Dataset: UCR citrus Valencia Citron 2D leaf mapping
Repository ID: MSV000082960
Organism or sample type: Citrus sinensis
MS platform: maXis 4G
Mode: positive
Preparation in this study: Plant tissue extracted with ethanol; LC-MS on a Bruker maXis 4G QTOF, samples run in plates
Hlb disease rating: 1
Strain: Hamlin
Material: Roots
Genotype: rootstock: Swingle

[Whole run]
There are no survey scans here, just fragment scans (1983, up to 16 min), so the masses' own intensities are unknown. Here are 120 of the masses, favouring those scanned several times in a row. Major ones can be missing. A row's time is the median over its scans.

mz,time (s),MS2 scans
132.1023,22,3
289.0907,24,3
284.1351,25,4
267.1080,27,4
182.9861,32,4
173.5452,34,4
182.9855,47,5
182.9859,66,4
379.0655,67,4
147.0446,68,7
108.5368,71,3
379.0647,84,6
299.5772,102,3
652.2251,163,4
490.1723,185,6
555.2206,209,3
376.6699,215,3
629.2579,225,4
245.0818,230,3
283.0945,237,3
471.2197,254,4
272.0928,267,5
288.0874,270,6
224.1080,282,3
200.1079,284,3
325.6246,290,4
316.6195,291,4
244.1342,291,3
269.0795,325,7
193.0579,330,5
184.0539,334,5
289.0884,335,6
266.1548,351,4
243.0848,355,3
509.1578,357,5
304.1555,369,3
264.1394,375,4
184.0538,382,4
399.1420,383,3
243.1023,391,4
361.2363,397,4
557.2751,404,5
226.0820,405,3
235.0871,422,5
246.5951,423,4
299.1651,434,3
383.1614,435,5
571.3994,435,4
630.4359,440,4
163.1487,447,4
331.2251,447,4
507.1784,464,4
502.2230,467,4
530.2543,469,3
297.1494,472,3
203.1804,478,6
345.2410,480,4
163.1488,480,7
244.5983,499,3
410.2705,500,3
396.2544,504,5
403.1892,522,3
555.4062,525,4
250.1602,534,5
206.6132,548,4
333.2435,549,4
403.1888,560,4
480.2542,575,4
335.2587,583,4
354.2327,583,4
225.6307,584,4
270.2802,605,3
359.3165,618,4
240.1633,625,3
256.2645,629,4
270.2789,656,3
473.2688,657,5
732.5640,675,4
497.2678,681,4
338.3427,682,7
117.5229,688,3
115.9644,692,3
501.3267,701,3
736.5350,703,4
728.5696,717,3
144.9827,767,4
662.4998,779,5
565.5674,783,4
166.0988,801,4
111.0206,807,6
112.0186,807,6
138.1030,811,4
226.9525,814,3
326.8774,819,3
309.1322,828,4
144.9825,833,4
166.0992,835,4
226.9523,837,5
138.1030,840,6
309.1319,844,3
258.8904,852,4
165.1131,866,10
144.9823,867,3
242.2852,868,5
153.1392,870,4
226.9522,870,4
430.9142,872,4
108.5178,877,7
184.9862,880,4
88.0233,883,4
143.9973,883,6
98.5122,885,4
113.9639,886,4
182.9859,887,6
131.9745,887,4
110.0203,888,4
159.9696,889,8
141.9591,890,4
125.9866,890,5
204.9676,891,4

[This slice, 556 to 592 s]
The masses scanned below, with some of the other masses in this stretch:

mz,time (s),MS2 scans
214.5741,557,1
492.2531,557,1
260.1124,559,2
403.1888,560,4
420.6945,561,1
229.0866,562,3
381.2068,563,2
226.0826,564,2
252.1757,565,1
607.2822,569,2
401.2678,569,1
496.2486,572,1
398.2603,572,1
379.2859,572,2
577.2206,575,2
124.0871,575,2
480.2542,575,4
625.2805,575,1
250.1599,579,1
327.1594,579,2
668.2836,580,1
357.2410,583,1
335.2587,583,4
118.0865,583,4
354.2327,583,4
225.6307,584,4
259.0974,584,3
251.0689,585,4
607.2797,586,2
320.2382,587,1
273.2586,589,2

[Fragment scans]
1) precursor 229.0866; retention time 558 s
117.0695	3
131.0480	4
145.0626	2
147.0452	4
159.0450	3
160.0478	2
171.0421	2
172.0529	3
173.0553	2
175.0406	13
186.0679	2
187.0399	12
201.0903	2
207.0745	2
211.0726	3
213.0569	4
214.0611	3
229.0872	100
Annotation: Ion C14H13O3+, likely [M+H]+ of C14H12O3; structure open. (p = 0.93).
Chance of each structure for C14H12O3 [M+H]+:
  Seselin, CC1(C)C=Cc2c(ccc3ccc(=O)oc23)O1 (0.18)
  Xanthyletin, CC1(C)C=Cc2cc3ccc(=O)oc3cc2O1 (0.11)
  something else (0.71)
Peaks:
  117.0695 C9H9+ (loss of C5H4O3)
  131.0480 C9H7O+ (loss of C5H6O2)
  147.0452 C9H7O2+ (loss of C5H6O)
  159.0450 C10H7O2+ (loss of C4H6O)
  187.0399 C11H7O3+ (loss of C3H6)
  201.0903 C13H13O2+ (loss of CO)
  229.0872 C14H13O3+ precursor

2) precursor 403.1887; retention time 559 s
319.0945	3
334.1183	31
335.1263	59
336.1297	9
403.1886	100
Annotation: Ion C24H28NaO4+, likely [M+Na]+ of C24H28O4; structure open.

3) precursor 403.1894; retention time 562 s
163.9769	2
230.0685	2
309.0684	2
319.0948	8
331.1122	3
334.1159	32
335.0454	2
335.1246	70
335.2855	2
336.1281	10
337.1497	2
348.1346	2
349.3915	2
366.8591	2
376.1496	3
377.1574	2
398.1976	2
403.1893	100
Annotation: Best ion formula, uncertain: C24H28NaO4+. This scan alone may not settle the call. (p = 0.79).
Peaks:
  319.0948 C18H16NaO4+ (loss of C6H12)
  335.1246 C19H20NaO4+ (loss of C5H8)
  403.1893 C24H28NaO4+ precursor

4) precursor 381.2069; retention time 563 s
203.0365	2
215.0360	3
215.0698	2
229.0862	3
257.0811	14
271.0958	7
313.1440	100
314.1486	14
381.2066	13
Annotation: Elutes with scan 2, and the two masses fit one molecule, C24H28O4, as [M+Na]+ there and [M+H]+ here. That would make the ion C24H29O4+.
Chance of each structure for C24H28O4 [M+H]+:
  Ponfolin, C=CC(C)(C)Oc1c2c(c(C(C)(C)C=C)c3oc(=O)ccc13)OC(C)(C)C=C2 (0.48)
  Clausarin, C=CC(C)(C)c1cc2c(O)c3c(c(C(C)(C)C=C)c2oc1=O)OC(C)(C)C=C3 (0.06)
  something else (0.46)
Peaks:
  257.0811 C15H13O4+ (loss of C9H16)
  271.0958 C16H15O4+ (loss of C8H14)
  313.1440 C19H21O4+ (loss of C5H8)
  381.2066 C24H29O4+ precursor

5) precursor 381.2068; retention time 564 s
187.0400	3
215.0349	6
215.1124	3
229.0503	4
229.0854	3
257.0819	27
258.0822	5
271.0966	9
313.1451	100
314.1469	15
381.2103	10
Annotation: Comes out with scan 2, and the two masses fit one molecule, C24H28O4, as [M+Na]+ there and [M+H]+ here. So this ion is probably C24H29O4+.
Chance of each structure for C24H28O4 [M+H]+:
  Ponfolin, C=CC(C)(C)Oc1c2c(c(C(C)(C)C=C)c3oc(=O)ccc13)OC(C)(C)C=C2 (0.48)
  Clausarin, C=CC(C)(C)c1cc2c(O)c3c(c(C(C)(C)C=C)c2oc1=O)OC(C)(C)C=C3 (0.06)
  something else (0.46)
Peaks:
  215.0349 C12H7O4+ (loss of C12H22)
  257.0819 C15H13O4+ (loss of C9H16)
  271.0966 C16H15O4+ (loss of C8H14)
  313.1451 C19H21O4+ (loss of C5H8)

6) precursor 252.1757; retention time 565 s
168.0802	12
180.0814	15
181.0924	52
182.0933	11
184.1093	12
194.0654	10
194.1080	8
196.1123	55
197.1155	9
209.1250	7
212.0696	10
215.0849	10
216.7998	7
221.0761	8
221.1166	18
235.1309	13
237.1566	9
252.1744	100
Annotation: Ion formula C18H22N+; adduct and structure open. This scan alone may not settle the call.

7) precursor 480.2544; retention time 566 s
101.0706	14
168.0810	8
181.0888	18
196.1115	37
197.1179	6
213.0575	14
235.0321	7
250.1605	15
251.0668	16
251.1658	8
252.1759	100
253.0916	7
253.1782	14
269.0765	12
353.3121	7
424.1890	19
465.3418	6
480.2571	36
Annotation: Best ion formula, uncertain: C32H34NO3+. (p = 0.65).
Peaks:
  168.0810 C12H10N+
  196.1115 C14H14N+
  197.1179 C11H17O3+
  250.1605 C18H20N+
  251.1658 C15H23O3+
  252.1759 C18H22N+
  424.1890 C28H26NO3+ (loss of C4H8)
  480.2571 C32H34NO3+ precursor

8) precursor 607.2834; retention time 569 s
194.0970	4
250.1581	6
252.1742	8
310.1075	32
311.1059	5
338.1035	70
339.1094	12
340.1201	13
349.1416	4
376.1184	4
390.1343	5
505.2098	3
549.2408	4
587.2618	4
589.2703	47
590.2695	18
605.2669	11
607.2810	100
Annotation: Best ion formula, uncertain: C37H39N2O6+. (p = 0.74).
Peaks:
  194.0970 C14H12N+
  250.1581 C18H20N+
  252.1742 C18H22N+
  310.1075 C18H16NO4+
  311.1059 C22H15O2+
  338.1035 C19H16NO5+
  376.1184 C22H18NO5+
  390.1343 C23H20NO5+
  505.2098 C32H29N2O4+ (loss of C5H10O2)
  549.2408 C34H33N2O5+ (loss of C3H6O)
  589.2703 C37H37N2O5+ (loss of H2O)
  607.2810 C37H39N2O6+ precursor

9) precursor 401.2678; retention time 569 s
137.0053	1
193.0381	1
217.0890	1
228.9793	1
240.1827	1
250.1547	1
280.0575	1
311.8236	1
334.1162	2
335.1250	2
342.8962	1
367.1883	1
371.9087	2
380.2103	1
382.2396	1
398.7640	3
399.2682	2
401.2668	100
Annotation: Best ion formula, uncertain: C23H38NaO4+. Another ion of the same compound would help confirm this.

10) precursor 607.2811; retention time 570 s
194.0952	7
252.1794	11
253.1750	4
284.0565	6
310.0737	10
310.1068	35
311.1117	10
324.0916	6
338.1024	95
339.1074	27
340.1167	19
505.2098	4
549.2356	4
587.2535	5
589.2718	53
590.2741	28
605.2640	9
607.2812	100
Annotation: Best ion formula, uncertain: C37H39N2O6+. (p = 0.74).
Peaks:
  194.0952 C14H12N+
  252.1794 C11H26NO5+
  253.1750 C10H25N2O5+
  284.0565 C15H10NO5+
  310.1068 C18H16NO4+
  338.1024 C19H16NO5+
  340.1167 C19H18NO5+
  505.2098 C32H29N2O4+ (loss of C5H10O2)
  549.2356 C34H33N2O5+ (loss of C3H6O)
  589.2718 C37H37N2O5+ (loss of H2O)
  607.2812 C37H39N2O6+ precursor

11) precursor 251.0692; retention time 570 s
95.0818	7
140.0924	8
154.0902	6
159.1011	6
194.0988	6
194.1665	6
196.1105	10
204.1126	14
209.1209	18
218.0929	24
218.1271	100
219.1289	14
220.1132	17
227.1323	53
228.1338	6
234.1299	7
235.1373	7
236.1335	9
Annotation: Best ion formula, uncertain: C14H12NaO3+. Another ion of the same compound would help confirm this. Much of the strong signal is not assigned to this ion.

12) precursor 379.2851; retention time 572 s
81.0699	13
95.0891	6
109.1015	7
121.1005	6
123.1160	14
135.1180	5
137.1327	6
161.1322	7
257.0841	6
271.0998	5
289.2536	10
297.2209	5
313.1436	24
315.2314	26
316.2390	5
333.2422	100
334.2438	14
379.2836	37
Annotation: Ion C23H39O4+, likely [M+H]+ of C23H38O4; structure open. (p = 0.80).
Peaks:
  81.0699 C6H9+
  109.1015 C8H13+
  121.1005 C9H13+
  123.1160 C9H15+
  135.1180 C10H15+
  137.1327 C10H17+
  161.1322 C12H17+
  289.2536 C20H33O+ (loss of C3H6O3)
  297.2209 C21H29O+
  315.2314 C21H31O2+
  333.2422 C21H33O3+ (loss of C2H6O)
  379.2836 C23H39O4+ precursor

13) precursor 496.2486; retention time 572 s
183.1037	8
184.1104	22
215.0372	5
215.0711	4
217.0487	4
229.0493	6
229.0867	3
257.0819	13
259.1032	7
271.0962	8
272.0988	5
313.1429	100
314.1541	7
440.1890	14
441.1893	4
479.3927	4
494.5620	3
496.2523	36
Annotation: Best ion formula, uncertain: C32H34NO4+. (p = 0.77).
Peaks:
  184.1104 C13H14N+
  215.0711 C13H11O3+
  217.0487 C12H9O4+
  229.0493 C13H9O4+
  257.0819 C15H13O4+
  271.0962 C16H15O4+
  313.1429 C19H21O4+ (loss of C13H13N)
  314.1541 C22H20NO+ (loss of C10H14O3)
  440.1890 C28H26NO4+ (loss of C4H8)
  496.2523 C32H34NO4+ precursor

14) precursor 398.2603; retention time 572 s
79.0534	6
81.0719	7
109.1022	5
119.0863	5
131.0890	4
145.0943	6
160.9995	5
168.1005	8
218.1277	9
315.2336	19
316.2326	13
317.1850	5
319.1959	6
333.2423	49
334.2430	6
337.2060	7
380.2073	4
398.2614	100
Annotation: Fragments with one fitting formula: 119.0863 C9H11+, 109.1022 C8H13+.

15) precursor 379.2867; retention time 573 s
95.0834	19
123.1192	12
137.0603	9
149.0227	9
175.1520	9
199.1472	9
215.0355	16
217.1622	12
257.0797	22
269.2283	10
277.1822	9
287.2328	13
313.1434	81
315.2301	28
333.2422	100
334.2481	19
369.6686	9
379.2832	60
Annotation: Best ion formula, uncertain: C23H39O4+. This scan alone may not settle the call.

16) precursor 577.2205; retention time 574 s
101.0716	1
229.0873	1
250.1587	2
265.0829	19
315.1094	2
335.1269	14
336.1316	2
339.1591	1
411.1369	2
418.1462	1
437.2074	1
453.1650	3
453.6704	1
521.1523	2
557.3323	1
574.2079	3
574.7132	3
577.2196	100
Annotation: Ion C34H34NaO7+, likely [M+Na]+ of C34H34O7; structure open. (p = 0.92). Class: Coumarins and derivatives.
Chance of each structure for C34H34O7 [M+Na]+:
  C=CC(C)(C)c1c2c3c(c4ccc(=O)oc14)OC(C)(C=Cc1c(OC)ccc4ccc(=O)oc14)CC3CC(C)(C)O2 (0.12)
  C=CC(C)(C)c1c2c3c(c4ccc(=O)oc14)OC(C)(C=Cc1cc4ccc(=O)oc4cc1OC)CC3CC(C)(C)O2 (in silico) (0.07)
  something else (0.81)
Peaks:
  229.0873 C14H13O3+
  265.0829 C15H14NaO3+
  411.1369 C28H20NaO2+ (loss of C6H14O5)
  521.1523 C30H26NaO7+ (loss of C4H8)

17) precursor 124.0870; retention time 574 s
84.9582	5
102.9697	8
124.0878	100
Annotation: Best ion formula, uncertain: C6H10N3+.

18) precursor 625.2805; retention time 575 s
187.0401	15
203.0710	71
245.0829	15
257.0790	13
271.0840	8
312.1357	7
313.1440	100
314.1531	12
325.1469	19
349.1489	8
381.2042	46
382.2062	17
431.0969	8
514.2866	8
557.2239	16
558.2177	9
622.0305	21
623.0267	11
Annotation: Ion formula C38H41O8+; adduct and structure open. (p = 1.00). Class: Coumarins and derivatives.
Peaks:
  187.0401 C11H7O3+
  203.0710 C12H11O3+
  245.0829 C14H13O4+
  257.0790 C15H13O4+
  313.1440 C19H21O4+
  381.2042 C24H29O4+

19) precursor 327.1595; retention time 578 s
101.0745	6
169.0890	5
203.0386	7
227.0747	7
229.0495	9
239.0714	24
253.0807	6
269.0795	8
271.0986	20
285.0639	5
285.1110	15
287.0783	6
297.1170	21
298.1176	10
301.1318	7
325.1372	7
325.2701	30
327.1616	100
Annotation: Ion C20H23O4+, likely [M+H]+ of C20H22O4; structure open.

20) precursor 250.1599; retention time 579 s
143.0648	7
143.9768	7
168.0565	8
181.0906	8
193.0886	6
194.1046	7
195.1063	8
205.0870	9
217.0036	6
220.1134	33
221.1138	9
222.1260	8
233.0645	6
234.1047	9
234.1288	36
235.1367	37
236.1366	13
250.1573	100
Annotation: Best ion formula, uncertain: C18H20N+.

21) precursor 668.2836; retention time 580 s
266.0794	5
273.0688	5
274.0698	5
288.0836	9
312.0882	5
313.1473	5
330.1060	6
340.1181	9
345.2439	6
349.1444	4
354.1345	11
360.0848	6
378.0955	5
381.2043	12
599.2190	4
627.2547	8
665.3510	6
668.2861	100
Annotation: Ion formula C39H42NO9+; adduct and structure open. (p = 0.90). Class: Quinolines and derivatives. This scan alone may not settle the call.
Peaks:
  266.0794 C16H12NO3+
  274.0698 C14H12NO5+
  312.0882 C17H14NO5+
  313.1473 C12H25O9+
  340.1181 C19H18NO5+
  345.2439 C22H33O3+
  349.1444 C22H21O4+
  354.1345 C20H20NO5+
  360.0848 C21H14NO5+
  378.0955 C21H16NO6+
  381.2043 C24H29O4+
  627.2547 C37H39O9+ (loss of C2H3N)
  668.2861 C39H42NO9+ precursor

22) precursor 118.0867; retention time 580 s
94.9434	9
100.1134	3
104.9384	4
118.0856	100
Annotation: Best ion formula, uncertain: C5H12NO2+. This scan alone may not settle the call.

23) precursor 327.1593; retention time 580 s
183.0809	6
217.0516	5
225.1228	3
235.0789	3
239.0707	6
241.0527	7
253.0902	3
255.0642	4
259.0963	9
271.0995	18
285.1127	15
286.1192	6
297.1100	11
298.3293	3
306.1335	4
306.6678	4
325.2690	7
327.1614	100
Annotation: Best ion formula, uncertain: C20H23O4+.

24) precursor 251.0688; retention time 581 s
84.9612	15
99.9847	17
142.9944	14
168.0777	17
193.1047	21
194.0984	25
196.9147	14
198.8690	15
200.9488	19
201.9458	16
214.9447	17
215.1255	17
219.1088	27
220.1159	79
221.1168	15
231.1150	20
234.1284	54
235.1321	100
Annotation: Best ion formula, uncertain: C14H12NaO3+. Another ion of the same compound would help confirm this. Much of the strong signal is not assigned to this ion.

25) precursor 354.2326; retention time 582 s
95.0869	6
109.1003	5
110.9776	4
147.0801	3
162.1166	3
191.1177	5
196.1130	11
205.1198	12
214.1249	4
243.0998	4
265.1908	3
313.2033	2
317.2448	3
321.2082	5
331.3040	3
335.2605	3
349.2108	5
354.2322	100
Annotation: No confident match or formula.

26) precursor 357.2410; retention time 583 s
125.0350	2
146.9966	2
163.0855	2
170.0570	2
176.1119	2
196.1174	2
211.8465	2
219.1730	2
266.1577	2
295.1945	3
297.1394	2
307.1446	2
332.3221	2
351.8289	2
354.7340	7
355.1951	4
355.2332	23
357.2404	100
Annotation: Ion formula C21H34NaO3+; adduct and structure open. Another ion of the same compound would help confirm this.

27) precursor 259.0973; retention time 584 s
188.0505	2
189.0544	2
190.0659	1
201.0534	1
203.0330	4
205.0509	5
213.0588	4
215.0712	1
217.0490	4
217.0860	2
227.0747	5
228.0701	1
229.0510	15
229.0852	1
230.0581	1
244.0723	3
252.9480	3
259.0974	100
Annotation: Ion C15H15O4+, likely [M+H]+ of C15H14O4; structure open. (p = 0.86).
Chance of each structure for C15H14O4 [M+H]+:
  Xanthoxyletin, COc1c2c(cc3oc(=O)ccc13)OC(C)(C)C=C2 (0.24)
  5-Methoxyseselin, COc1cc2c(c3oc(=O)ccc13)C=CC(C)(C)O2 (0.07)
  something else (0.69)
Peaks:
  189.0544 C11H9O3+ (loss of C4H6O)
  201.0534 C12H9O3+ (loss of C3H6O)
  203.0330 C11H7O4+ (loss of C4H8)
  205.0509 C11H9O4+ (loss of C4H6)
  215.0712 C13H11O3+ (loss of C2H4O)
  217.0490 C12H9O4+ (loss of C3H6)
  217.0860 C13H13O3+ (loss of C2H2O)
  229.0510 C13H9O4+ (loss of C2H6)
  229.0852 C14H13O3+ (loss of CH2O)
  259.0974 C15H15O4+ precursor

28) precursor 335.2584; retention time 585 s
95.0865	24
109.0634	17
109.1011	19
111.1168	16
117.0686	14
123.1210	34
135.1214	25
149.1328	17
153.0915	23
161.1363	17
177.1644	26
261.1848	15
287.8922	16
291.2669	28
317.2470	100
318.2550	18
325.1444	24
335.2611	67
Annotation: Ion formula C21H35O3+; adduct and structure open. (p = 0.97).
Peaks:
  95.0865 C7H11+
  109.0634 C7H9O+
  109.1011 C8H13+
  111.1168 C8H15+
  117.0686 C9H9+
  149.1328 C11H17+ (loss of C10H18O3)
  153.0915 C9H13O2+ (loss of C12H22O)
  177.1644 C13H21+ (loss of C8H14O3)
  261.1848 C17H25O2+ (loss of C4H10O)
  291.2669 C20H35O+ (loss of CO2)
  317.2470 C21H33O2+ (loss of H2O)
  335.2611 C21H35O3+ precursor

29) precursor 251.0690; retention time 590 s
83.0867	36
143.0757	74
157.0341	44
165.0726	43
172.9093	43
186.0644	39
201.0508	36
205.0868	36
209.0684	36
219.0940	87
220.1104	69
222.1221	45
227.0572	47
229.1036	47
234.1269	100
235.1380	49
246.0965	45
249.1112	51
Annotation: Ion formula C14H12NaO3+; adduct and structure open. Another ion of the same compound would help confirm this. Much of the strong signal is not assigned to this ion.

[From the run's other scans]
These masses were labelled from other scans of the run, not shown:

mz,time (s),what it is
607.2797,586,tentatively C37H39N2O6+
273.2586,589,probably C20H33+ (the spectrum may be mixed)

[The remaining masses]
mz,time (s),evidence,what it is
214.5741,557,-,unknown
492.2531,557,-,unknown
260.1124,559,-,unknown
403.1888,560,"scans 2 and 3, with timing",probably [M+Na]+ of the molecule that gives 381.2068 (C24H28O4)
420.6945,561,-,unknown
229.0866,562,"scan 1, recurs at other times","probably C14H12O3 [M+H]+ (perhaps background, or a peak's tail)"
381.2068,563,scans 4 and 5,probably C24H28O4 [M+H]+
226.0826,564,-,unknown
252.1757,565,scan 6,probably C18H22N+
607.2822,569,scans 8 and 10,tentatively C37H39N2O6+
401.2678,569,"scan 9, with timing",probably [M+Na]+ of the molecule that gives 379.2859 (C23H38O4)
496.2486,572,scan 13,tentatively C32H34NO4+
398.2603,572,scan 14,unknown
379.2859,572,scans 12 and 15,probably C23H38O4 [M+H]+
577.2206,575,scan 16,probably C34H34O7 [M+Na]+
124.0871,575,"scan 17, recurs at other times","tentatively C6H10N3+ (perhaps background, or a peak's tail)"
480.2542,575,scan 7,tentatively C32H34NO3+
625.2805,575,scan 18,C38H41O8+
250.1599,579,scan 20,tentatively C18H20N+
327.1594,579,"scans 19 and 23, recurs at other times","probably C20H22O4 [M+H]+ (perhaps background, or a peak's tail)"
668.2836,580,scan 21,probably C39H42NO9+
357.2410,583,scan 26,probably C21H34NaO3+
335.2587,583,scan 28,C21H35O3+
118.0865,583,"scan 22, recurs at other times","tentatively C5H12NO2+ (perhaps background, or a peak's tail)"
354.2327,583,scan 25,unknown
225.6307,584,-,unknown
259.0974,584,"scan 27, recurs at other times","probably C15H14O4 [M+H]+ (perhaps background, or a peak's tail)"
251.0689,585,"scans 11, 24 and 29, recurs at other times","tentatively C14H12NaO3+ (the spectrum may be mixed) (perhaps background, or a peak's tail)"
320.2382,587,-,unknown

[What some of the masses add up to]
- At 563 s, 2 masses probably come from one molecule, C24H28O4: 381.2068 [M+H]+ and 403.1888 [M+Na]+.
- At 572 s, 2 masses probably come from one molecule, C23H38O4: 379.2859 [M+H]+ and 401.2678 [M+Na]+.